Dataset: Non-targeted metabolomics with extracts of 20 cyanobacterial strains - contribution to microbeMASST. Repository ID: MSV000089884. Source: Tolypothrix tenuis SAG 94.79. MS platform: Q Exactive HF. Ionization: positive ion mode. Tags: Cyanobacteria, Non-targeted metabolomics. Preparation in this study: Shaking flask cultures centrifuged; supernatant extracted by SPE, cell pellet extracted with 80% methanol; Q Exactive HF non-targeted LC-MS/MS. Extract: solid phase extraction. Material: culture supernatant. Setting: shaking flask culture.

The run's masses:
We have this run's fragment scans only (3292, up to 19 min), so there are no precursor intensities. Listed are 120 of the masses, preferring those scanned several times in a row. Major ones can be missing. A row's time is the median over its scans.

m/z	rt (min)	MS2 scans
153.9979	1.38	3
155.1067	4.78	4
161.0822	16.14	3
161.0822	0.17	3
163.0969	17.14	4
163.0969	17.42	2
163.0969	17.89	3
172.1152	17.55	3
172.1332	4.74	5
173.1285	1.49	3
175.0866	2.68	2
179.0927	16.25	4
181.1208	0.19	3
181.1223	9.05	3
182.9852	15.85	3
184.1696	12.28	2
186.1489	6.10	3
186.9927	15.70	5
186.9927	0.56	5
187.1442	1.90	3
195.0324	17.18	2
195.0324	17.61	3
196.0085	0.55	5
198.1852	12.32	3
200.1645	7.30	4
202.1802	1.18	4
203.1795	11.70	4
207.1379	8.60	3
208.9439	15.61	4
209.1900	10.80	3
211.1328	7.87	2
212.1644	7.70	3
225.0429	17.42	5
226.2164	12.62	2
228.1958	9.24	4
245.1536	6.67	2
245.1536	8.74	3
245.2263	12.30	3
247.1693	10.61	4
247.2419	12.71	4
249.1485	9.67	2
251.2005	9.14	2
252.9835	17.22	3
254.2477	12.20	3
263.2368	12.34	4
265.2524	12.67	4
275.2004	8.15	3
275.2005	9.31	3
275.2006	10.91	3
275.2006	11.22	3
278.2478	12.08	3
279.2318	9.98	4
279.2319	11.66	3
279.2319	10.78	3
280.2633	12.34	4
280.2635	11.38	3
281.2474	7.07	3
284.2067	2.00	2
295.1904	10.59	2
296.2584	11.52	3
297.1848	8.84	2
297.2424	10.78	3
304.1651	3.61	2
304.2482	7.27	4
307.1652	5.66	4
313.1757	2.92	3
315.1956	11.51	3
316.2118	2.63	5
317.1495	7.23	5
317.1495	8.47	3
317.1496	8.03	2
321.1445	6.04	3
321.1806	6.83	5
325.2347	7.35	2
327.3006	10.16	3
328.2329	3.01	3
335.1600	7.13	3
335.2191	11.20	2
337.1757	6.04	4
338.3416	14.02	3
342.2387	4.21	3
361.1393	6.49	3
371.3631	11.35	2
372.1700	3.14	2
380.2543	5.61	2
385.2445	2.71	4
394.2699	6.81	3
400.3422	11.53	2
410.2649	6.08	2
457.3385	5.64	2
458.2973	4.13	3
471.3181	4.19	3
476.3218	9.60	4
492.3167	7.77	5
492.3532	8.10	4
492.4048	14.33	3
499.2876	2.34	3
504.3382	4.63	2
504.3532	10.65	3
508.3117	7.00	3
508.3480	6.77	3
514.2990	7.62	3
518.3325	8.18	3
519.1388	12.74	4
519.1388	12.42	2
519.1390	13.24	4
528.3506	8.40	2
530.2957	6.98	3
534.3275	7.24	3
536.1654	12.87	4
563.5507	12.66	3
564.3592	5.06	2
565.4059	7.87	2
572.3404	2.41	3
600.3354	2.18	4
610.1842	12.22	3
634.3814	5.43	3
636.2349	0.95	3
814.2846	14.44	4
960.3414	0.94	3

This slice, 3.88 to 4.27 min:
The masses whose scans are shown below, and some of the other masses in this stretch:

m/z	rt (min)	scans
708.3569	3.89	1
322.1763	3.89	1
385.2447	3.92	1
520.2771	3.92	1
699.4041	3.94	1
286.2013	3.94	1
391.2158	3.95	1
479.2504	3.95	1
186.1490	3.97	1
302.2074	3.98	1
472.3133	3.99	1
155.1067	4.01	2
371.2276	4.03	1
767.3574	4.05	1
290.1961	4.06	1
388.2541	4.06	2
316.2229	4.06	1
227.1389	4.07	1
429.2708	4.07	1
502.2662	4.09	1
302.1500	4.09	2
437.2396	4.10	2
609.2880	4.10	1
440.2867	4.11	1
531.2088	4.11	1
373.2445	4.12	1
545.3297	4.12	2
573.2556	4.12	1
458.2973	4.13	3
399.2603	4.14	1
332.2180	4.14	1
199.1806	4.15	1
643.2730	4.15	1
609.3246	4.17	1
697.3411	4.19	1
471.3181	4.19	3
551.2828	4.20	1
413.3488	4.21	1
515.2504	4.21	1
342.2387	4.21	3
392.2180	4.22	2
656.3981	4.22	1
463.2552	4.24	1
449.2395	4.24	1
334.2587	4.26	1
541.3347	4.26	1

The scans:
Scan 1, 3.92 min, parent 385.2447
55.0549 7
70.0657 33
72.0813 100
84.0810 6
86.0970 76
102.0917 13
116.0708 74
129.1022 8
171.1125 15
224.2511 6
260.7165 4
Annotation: Ion C18H33N4O5+, likely [M+H]+ of C18H32N4O5; structure open.
Peaks: m/z 55.0549 C4H7+; m/z 70.0657 C4H8N+; m/z 72.0813 C4H10N+; m/z 84.0810 C5H10N+; m/z 86.0970 C5H12N+; m/z 102.0917 C5H12NO+; m/z 116.0708 C5H10NO2+; m/z 129.1022 C6H13N2O+; m/z 171.1125 C8H15N2O2+

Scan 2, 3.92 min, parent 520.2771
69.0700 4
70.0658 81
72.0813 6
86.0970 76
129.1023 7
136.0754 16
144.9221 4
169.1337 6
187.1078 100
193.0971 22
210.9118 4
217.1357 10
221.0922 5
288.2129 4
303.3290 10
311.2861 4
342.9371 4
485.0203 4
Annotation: Ion formula C25H38N5O7+; adduct and structure open. This ion alone may not settle the call.
Peaks: m/z 69.0700 C5H9+; m/z 70.0658 C4H8N+; m/z 72.0813 C4H10N+; m/z 86.0970 C5H12N+; m/z 129.1023 C6H13N2O+; m/z 136.0754 C8H10NO+; m/z 169.1337 C9H17N2O+; m/z 187.1078 C8H15N2O3+; m/z 193.0971 C10H13N2O2+; m/z 221.0922 C11H13N2O3+

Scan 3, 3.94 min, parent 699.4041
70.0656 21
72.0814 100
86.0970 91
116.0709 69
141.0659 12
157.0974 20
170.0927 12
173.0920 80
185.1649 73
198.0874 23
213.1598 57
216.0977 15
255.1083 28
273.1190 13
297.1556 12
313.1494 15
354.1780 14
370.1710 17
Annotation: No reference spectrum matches. No confident formula. Small ions: 173.0920 C7H13N2O3+, 170.0927 C7H12N3O2+, 157.0974 C7H13N2O2+, 141.0659 C6H9N2O2+, 116.0709 C5H10NO2+, 86.0970 C5H12N+, 72.0814 C4H10N+, 70.0656 C4H8N+.

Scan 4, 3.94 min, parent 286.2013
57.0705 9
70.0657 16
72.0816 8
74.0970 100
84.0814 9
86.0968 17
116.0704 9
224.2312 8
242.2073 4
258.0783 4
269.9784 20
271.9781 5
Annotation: Tentative composition C15H28NO4+.
Peaks: m/z 57.0705 C4H9+; m/z 70.0657 C4H8N+; m/z 72.0816 C4H10N+; m/z 74.0970 C4H12N+; m/z 84.0814 C5H10N+; m/z 86.0968 C5H12N+; m/z 116.0704 C5H10NO2+

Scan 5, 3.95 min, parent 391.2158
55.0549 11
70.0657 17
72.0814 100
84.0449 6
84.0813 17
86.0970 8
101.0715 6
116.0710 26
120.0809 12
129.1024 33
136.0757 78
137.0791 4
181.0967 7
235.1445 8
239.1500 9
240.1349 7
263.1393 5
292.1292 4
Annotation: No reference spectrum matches. No confident formula. Small ions: 136.0757 C8H10NO+, 129.1024 C6H13N2O+, 120.0809 C8H10N+, 116.0710 C5H10NO2+, 101.0715 C4H9N2O+, 86.0970 C5H12N+, 84.0813 C5H10N+, 84.0449 C4H6NO+, 72.0814 C4H10N+, 70.0657 C4H8N+.

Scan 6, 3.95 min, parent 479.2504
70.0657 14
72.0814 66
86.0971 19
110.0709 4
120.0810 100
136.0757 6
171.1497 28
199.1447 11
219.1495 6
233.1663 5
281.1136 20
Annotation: Ion C23H35N4O7+, likely [M+H]+ of C23H34N4O7; structure open. Likely class: Polypeptides.
Chance of each structure for C23H34N4O7 [M+H]+: CC(C)C(NC(=O)C(NC(=O)C(CC(=O)O)NC(=O)C(N)Cc1ccccc1)C(C)C)C(=O)O (in silico) (0.13); something else (0.87)
Peaks: m/z 70.0657 C4H8N+; m/z 72.0814 C4H10N+; m/z 86.0971 C5H12N+; m/z 120.0810 C8H10N+; m/z 136.0757 C8H10NO+; m/z 171.1497 C9H19N2O+; m/z 199.1447 C10H19N2O2+; m/z 219.1495 C13H19N2O+; m/z 233.1663 C14H21N2O+; m/z 281.1136 C13H17N2O5+

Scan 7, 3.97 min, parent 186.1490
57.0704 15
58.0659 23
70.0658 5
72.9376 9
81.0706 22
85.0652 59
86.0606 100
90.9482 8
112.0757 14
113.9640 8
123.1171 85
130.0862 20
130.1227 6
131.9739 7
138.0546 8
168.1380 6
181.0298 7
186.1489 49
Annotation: Ion formula C10H20NO2+; adduct and structure open.
Peaks: m/z 57.0704 C4H9+; m/z 58.0659 C3H8N+; m/z 70.0658 C4H8N+; m/z 81.0706 C6H9+; m/z 85.0652 C5H9O+; m/z 86.0606 C4H8NO+; m/z 112.0757 C6H10NO+ loss of C4H10O; m/z 123.1171 C9H15+ loss of CH5NO2; m/z 130.0862 C6H12NO2+ loss of C4H8; m/z 130.1227 C7H16NO+ loss of C3H4O; m/z 168.1380 C10H18NO+ loss of H2O; m/z 186.1489 C10H20NO2+ precursor

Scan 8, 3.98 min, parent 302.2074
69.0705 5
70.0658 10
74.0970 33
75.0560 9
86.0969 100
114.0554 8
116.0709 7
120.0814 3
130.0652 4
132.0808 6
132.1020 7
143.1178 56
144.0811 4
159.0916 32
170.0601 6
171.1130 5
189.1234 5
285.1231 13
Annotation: Ion C14H28N3O4+, likely [M+H]+ of C14H27N3O4; structure open.
Chance of each structure for C14H27N3O4 [M+H]+: CC(C)CC(N)C(=O)NCC(=O)NC(CC(C)C)C(=O)O (0.13); Leu-Gly-Ile, CCC(C)C(NC(=O)CNC(=O)C(N)CC(C)C)C(=O)O (0.08); Ile-Gly-Leu, CCC(C)C(N)C(=O)NCC(=O)NC(CC(C)C)C(=O)O (0.07); Ile-Gly-Ile, CCC(C)C(N)C(=O)NCC(=O)NC(C(=O)O)C(C)CC (0.05); something else (0.67)
Peaks: m/z 69.0705 C5H9+; m/z 70.0658 C4H8N+; m/z 74.0970 C4H12N+; m/z 75.0560 C2H7N2O+; m/z 86.0969 C5H12N+; m/z 114.0554 C5H8NO2+; m/z 116.0709 C5H10NO2+; m/z 132.0808 C9H10N+; m/z 132.1020 C6H14NO2+; m/z 143.1178 C7H15N2O+; m/z 144.0811 C10H10N+; m/z 159.0916 C10H11N2+; m/z 171.1130 C8H15N2O2+; m/z 189.1234 C8H17N2O3+

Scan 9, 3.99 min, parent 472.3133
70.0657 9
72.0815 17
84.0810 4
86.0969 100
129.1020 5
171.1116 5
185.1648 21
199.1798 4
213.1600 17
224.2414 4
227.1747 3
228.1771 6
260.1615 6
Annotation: Ion C22H42N5O6+, likely [M+H]+ of C22H41N5O6; structure open.
Peaks: m/z 70.0657 C4H8N+; m/z 72.0815 C4H10N+; m/z 86.0969 C5H12N+; m/z 129.1020 C6H13N2O+; m/z 185.1648 C10H21N2O+; m/z 213.1600 C11H21N2O2+; m/z 260.1615 C11H22N3O4+

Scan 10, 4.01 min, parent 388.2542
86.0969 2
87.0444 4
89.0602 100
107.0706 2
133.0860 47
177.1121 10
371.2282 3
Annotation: [M+NH4]+ of C16H34O9: Octaethylene glycol, OCCOCCOCCOCCOCCOCCOCCOCCO. Likely class: Organooxygen compounds.
Chance of each structure for C16H34O9 [M+NH4]+: Octaethylene glycol, OCCOCCOCCOCCOCCOCCOCCOCCO (0.91); something else (0.09)
Peaks: m/z 89.0602 C4H9O2+ from *CCOCCO; m/z 133.0860 C6H13O3+ from *CCOCCOCCO; m/z 177.1121 C8H17O4+ from *CCOCCOCCOCCO

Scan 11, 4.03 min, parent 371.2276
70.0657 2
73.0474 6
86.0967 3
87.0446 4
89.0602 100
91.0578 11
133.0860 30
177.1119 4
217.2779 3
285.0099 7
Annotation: Appears at about the same time as scan 10, and the two masses fit one molecule, C16H34O9, as [M+NH4]+ there and [M+H]+ here. Likely Octaethylene glycol, OCCOCCOCCOCCOCCOCCOCCOCCO (C16H34O9, [M+H]+). Likely class: Organooxygen compounds.
Chance of each structure for C16H34O9 [M+H]+: Octaethylene glycol, OCCOCCOCCOCCOCCOCCOCCOCCO (0.89); something else (0.11)
Peaks: m/z 87.0446 C4H7O2+; m/z 89.0602 C4H9O2+ from *CCOCCO; m/z 133.0860 C6H13O3+ from *CCOCCOCCO

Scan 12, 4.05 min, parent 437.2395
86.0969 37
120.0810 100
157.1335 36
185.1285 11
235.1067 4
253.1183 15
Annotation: Ion C21H33N4O6+, likely [M+H]+ of C21H32N4O6; structure open. Likely class: Polypeptides.
Peaks: m/z 86.0969 C5H12N+; m/z 120.0810 C8H10N+; m/z 157.1335 C8H17N2O+; m/z 185.1285 C9H17N2O2+; m/z 253.1183 C12H17N2O4+

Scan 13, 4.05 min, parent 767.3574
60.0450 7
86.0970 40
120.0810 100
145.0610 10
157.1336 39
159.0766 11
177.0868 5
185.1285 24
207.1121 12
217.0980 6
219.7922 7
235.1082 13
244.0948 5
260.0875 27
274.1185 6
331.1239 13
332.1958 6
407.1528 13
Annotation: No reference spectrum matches. No confident formula. Small ions: 159.0766 C6H11N2O3+, 157.1336 C8H17N2O+, 145.0610 C5H9N2O3+, 120.0810 C8H10N+, 86.0970 C5H12N+.

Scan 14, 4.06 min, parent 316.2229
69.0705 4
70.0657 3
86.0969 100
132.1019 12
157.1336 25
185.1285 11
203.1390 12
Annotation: Ion C15H30N3O4+, likely [M+H]+ of C15H29N3O4; structure open.
Chance of each structure for C15H29N3O4 [M+H]+: Leu-Ala-Leu, CC(C)CC(N)C(=O)NC(C)C(=O)NC(CC(C)C)C(=O)O (0.13); something else (0.87)
Peaks: m/z 69.0705 C5H9+; m/z 86.0969 C5H12N+; m/z 132.1019 C6H14NO2+; m/z 157.1336 C8H17N2O+; m/z 185.1285 C9H17N2O2+; m/z 203.1390 C9H19N2O3+

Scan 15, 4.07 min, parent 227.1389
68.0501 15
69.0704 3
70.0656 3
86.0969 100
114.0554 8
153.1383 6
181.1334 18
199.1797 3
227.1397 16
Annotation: Ion C11H19N2O3+, likely [M+H]+ of C11H18N2O3; structure open. Likely class: Carboxylic acids and derivatives.
Chance of each structure for C11H18N2O3 [M+H]+: CC(C)CC1NC(=O)C2C(O)CCN2C1=O (0.06); CCC(C)C1NC(=O)C2C(O)CCN2C1=O (0.06); CC(C)CC1N=C(O)C2CCC(O)N2C1=O (0.05); Staphyloamide A, CCC(C)C1NC(=O)C2(O)CCCN2C1=O (0.04); something else (0.79)
Peaks: m/z 68.0501 C4H6N+; m/z 86.0969 C5H12N+; m/z 114.0554 C5H8NO2+; m/z 153.1383 C9H17N2+ loss of C2H2O3; m/z 181.1334 C10H17N2O+ loss of CH2O2; m/z 227.1397 C11H19N2O3+ precursor

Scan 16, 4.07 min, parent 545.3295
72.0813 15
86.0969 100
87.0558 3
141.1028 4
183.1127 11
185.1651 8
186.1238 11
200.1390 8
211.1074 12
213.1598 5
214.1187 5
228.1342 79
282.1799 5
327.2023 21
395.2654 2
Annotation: Ion C24H45N6O8+, likely [M+H]+ of C24H44N6O8; structure open.
Peaks: m/z 72.0813 C4H10N+; m/z 86.0969 C5H12N+; m/z 183.1127 C9H15N2O2+; m/z 185.1651 C10H21N2O+; m/z 186.1238 C8H16N3O2+; m/z 200.1390 C9H18N3O2+; m/z 211.1074 C10H15N2O3+; m/z 213.1598 C11H21N2O2+; m/z 214.1187 C9H16N3O3+; m/z 228.1342 C10H18N3O3+; m/z 327.2023 C14H31O8+

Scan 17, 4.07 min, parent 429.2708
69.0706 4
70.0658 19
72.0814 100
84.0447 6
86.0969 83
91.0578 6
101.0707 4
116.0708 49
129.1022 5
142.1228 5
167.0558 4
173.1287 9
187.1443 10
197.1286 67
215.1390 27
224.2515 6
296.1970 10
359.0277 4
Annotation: Ion formula C20H37N4O6+; adduct and structure open.
Peaks: m/z 70.0658 C4H8N+; m/z 72.0814 C4H10N+; m/z 84.0447 C4H6NO+; m/z 86.0969 C5H12N+; m/z 116.0708 C5H10NO2+; m/z 129.1022 C6H13N2O+; m/z 142.1228 C8H16NO+; m/z 173.1287 C8H17N2O2+; m/z 187.1443 C9H19N2O2+; m/z 197.1286 C10H17N2O2+; m/z 215.1390 C10H19N2O3+; m/z 296.1970 C15H26N3O3+

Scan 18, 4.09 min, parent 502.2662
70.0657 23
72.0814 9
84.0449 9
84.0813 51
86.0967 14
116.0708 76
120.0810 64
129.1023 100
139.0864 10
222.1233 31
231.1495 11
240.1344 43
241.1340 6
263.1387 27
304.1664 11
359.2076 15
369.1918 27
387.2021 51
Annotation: Ion C25H36N5O6+, likely [M+H]+ of C25H35N5O6; structure open.
Chance of each structure for C25H35N5O6 [M+H]+: NCCCCC(NC(=O)C1CCC(=O)N1)C(=O)NC(Cc1ccccc1)C(=O)N1CCCC1C(=O)O (in silico) (0.20); something else (0.80)
Peaks: m/z 70.0657 C4H8N+; m/z 72.0814 C4H10N+; m/z 84.0449 C4H6NO+; m/z 84.0813 C5H10N+; m/z 86.0967 C5H12N+; m/z 116.0708 C5H10NO2+; m/z 120.0810 C8H10N+; m/z 129.1023 C6H13N2O+; m/z 139.0864 C7H11N2O+; m/z 222.1233 C11H16N3O2+; m/z 231.1495 C14H19N2O+; m/z 240.1344 C11H18N3O3+; m/z 241.1340 C15H17N2O+; m/z 263.1387 C14H19N2O3+; m/z 304.1664 C16H22N3O3+; m/z 359.2076 C19H27N4O3+; m/z 369.1918 C20H25N4O3+

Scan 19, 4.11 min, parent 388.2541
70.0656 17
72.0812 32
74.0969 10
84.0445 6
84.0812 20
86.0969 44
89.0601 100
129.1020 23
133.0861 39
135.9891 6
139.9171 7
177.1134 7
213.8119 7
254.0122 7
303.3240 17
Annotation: Ion formula C16H38NO9+; adduct and structure open. Likely class: Organooxygen compounds.
Peaks: m/z 89.0601 C4H9O2+; m/z 133.0861 C6H13O3+; m/z 177.1134 C8H17O4+

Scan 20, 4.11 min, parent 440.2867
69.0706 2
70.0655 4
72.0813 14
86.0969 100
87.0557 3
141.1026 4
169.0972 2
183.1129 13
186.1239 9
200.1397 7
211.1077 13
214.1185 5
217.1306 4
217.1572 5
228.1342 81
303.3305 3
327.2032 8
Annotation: Tentative composition C21H38N5O5+.
Peaks: m/z 70.0655 C4H8N+; m/z 72.0813 C4H10N+; m/z 86.0969 C5H12N+; m/z 141.1026 C7H13N2O+; m/z 183.1129 C9H15N2O2+; m/z 186.1239 C8H16N3O2+; m/z 200.1397 C9H18N3O2+; m/z 211.1077 C10H15N2O3+; m/z 214.1185 C9H16N3O3+; m/z 228.1342 C10H18N3O3+; m/z 327.2032 C15H27N4O4+

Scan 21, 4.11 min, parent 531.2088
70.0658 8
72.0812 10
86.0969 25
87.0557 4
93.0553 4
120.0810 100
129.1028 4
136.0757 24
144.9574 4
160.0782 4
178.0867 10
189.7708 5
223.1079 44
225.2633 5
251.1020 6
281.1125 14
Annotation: Ion formula C25H31N4O9+; adduct and structure open. Likely class: Polypeptides.
Peaks: m/z 70.0658 C4H8N+; m/z 72.0812 C4H10N+; m/z 86.0969 C5H12N+; m/z 87.0557 C3H7N2O+; m/z 93.0553 C3H9O3+; m/z 120.0810 C8H10N+; m/z 136.0757 C8H10NO+; m/z 178.0867 C10H12NO2+; m/z 223.1079 C11H15N2O3+

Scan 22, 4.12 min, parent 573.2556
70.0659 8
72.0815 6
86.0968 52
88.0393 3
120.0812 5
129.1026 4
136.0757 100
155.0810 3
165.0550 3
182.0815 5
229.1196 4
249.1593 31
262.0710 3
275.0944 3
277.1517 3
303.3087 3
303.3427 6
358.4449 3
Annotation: Ion formula C28H37N4O9+; adduct and structure open. Likely class: Polypeptides.
Peaks: m/z 70.0659 C4H8N+; m/z 72.0815 C4H10N+; m/z 86.0968 C5H12N+; m/z 120.0812 C8H10N+; m/z 136.0757 C8H10NO+; m/z 182.0815 C9H12NO3+

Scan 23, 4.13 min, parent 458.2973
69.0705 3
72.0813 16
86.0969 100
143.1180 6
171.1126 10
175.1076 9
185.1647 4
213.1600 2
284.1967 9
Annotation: Ion C21H40N5O6+, likely [M+H]+ of C21H39N5O6; structure open. Likely class: Polypeptides.
Peaks: m/z 72.0813 C4H10N+; m/z 86.0969 C5H12N+; m/z 143.1180 C7H15N2O+; m/z 171.1126 C8H15N2O2+; m/z 175.1076 C7H15N2O3+; m/z 185.1647 C10H21N2O+; m/z 284.1967 C14H26N3O3+

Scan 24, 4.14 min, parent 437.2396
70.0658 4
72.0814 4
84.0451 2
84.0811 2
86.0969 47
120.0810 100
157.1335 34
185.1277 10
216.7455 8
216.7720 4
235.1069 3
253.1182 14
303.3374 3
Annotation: Ion C21H33N4O6+, likely [M+H]+ of C21H32N4O6; structure open. Likely class: Polypeptides.
Peaks: m/z 86.0969 C5H12N+; m/z 120.0810 C8H10N+; m/z 157.1335 C8H17N2O+; m/z 253.1182 C12H17N2O4+

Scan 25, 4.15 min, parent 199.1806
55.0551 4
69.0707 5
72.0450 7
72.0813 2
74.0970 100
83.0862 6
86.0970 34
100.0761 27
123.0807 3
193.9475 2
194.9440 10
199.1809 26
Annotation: Ion formula C11H23N2O+; adduct and structure open. Likely class: Organic carbonic acids and derivatives.
Peaks: m/z 55.0551 C4H7+; m/z 69.0707 C5H9+; m/z 72.0450 C3H6NO+; m/z 74.0970 C4H12N+; m/z 83.0862 C6H11+; m/z 86.0970 C5H12N+; m/z 100.0761 C5H10NO+ loss of C6H13N; m/z 199.1809 C11H23N2O+ precursor

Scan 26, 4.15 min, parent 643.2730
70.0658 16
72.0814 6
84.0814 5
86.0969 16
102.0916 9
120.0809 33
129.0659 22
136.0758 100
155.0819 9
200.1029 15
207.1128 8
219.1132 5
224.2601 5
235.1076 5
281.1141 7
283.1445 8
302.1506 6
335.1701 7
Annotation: Ion formula C30H39N6O10+; adduct and structure open.
Peaks: m/z 70.0658 C4H8N+; m/z 72.0814 C4H10N+; m/z 84.0814 C5H10N+; m/z 86.0969 C5H12N+; m/z 102.0916 C5H12NO+; m/z 120.0809 C8H10N+; m/z 129.0659 C5H9N2O2+; m/z 136.0758 C8H10NO+; m/z 155.0819 C7H11N2O2+; m/z 200.1029 C8H14N3O3+; m/z 207.1128 C11H15N2O2+; m/z 219.1132 C12H15N2O2+; m/z 235.1076 C12H15N2O3+; m/z 281.1141 C13H17N2O5+; m/z 283.1445 C17H19N2O2+; m/z 302.1506 C16H20N3O3+; m/z 335.1701 C15H27O8+

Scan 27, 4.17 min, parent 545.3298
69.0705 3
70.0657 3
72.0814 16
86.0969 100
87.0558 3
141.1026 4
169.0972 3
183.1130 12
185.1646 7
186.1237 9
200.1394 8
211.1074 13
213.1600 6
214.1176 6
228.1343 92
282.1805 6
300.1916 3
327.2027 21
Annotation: Ion C24H45N6O8+, likely [M+H]+ of C24H44N6O8; structure open.
Peaks: m/z 72.0814 C4H10N+; m/z 86.0969 C5H12N+; m/z 183.1130 C9H15N2O2+; m/z 185.1646 C10H21N2O+; m/z 186.1237 C8H16N3O2+; m/z 200.1394 C9H18N3O2+; m/z 211.1074 C10H15N2O3+; m/z 213.1600 C11H21N2O2+; m/z 228.1343 C10H18N3O3+

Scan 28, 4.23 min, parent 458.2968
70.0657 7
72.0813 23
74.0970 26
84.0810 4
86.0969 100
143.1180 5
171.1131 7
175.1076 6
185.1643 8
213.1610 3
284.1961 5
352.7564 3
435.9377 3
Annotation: Ion C21H40N5O6+, likely [M+H]+ of C21H39N5O6; structure open.
Peaks: m/z 70.0657 C4H8N+; m/z 72.0813 C4H10N+; m/z 74.0970 C4H12N+; m/z 86.0969 C5H12N+; m/z 143.1180 C7H15N2O+; m/z 171.1131 C8H15N2O2+; m/z 175.1076 C7H15N2O3+

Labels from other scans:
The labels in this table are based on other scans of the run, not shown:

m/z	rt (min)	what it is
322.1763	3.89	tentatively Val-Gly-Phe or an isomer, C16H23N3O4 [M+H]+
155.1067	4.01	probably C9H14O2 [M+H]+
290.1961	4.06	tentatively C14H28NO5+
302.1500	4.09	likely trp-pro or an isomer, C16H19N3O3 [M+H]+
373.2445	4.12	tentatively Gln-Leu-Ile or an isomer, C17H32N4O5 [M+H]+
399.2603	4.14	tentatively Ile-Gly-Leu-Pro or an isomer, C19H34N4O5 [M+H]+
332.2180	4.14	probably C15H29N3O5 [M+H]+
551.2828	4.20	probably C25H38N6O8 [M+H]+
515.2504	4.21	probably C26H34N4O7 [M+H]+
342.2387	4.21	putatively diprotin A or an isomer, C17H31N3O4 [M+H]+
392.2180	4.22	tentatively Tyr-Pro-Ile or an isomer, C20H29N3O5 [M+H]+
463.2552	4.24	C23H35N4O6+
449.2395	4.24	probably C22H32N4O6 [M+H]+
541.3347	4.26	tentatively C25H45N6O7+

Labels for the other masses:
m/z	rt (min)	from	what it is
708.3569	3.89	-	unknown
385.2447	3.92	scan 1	probably C18H32N4O5 [M+H]+
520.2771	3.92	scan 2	probably C25H38N5O7+
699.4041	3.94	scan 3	unknown
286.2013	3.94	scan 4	tentatively C15H28NO4+
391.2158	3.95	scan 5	unknown
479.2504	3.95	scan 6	probably C23H34N4O7 [M+H]+
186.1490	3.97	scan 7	C10H20NO2+
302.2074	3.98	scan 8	probably C14H27N3O4 [M+H]+
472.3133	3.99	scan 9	probably C22H41N5O6 [M+H]+
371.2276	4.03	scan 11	likely Octaethylene glycol, C16H34O9 [M+H]+, usually a lab contaminant
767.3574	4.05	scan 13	unknown
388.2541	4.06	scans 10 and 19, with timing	probably [M+NH4]+ of the molecule that gives 371.2276 (likely Octaethylene glycol), usually a lab contaminant
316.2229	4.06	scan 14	probably C15H29N3O4 [M+H]+
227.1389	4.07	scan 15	probably C11H18N2O3 [M+H]+
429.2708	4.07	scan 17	C20H37N4O6+
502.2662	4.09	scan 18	probably C25H35N5O6 [M+H]+
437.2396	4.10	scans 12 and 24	probably C21H32N4O6 [M+H]+
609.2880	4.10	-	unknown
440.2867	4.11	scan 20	tentatively C21H38N5O5+
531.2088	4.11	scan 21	C25H31N4O9+
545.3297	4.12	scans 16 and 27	probably C24H44N6O8 [M+H]+
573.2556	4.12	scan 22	C28H37N4O9+
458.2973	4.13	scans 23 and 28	probably C21H39N5O6 [M+H]+
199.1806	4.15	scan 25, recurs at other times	C11H23N2O+ (perhaps background, or a peak's tail)
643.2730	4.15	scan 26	C30H39N6O10+
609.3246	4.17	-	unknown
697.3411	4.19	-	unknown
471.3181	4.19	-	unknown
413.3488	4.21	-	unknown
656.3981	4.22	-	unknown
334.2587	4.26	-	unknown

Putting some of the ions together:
- At 4.03 min, 2 masses probably come from one molecule, likely Octaethylene glycol (C16H34O9), usually a lab contaminant: 371.2276 [M+H]+ and 388.2541 [M+NH4]+.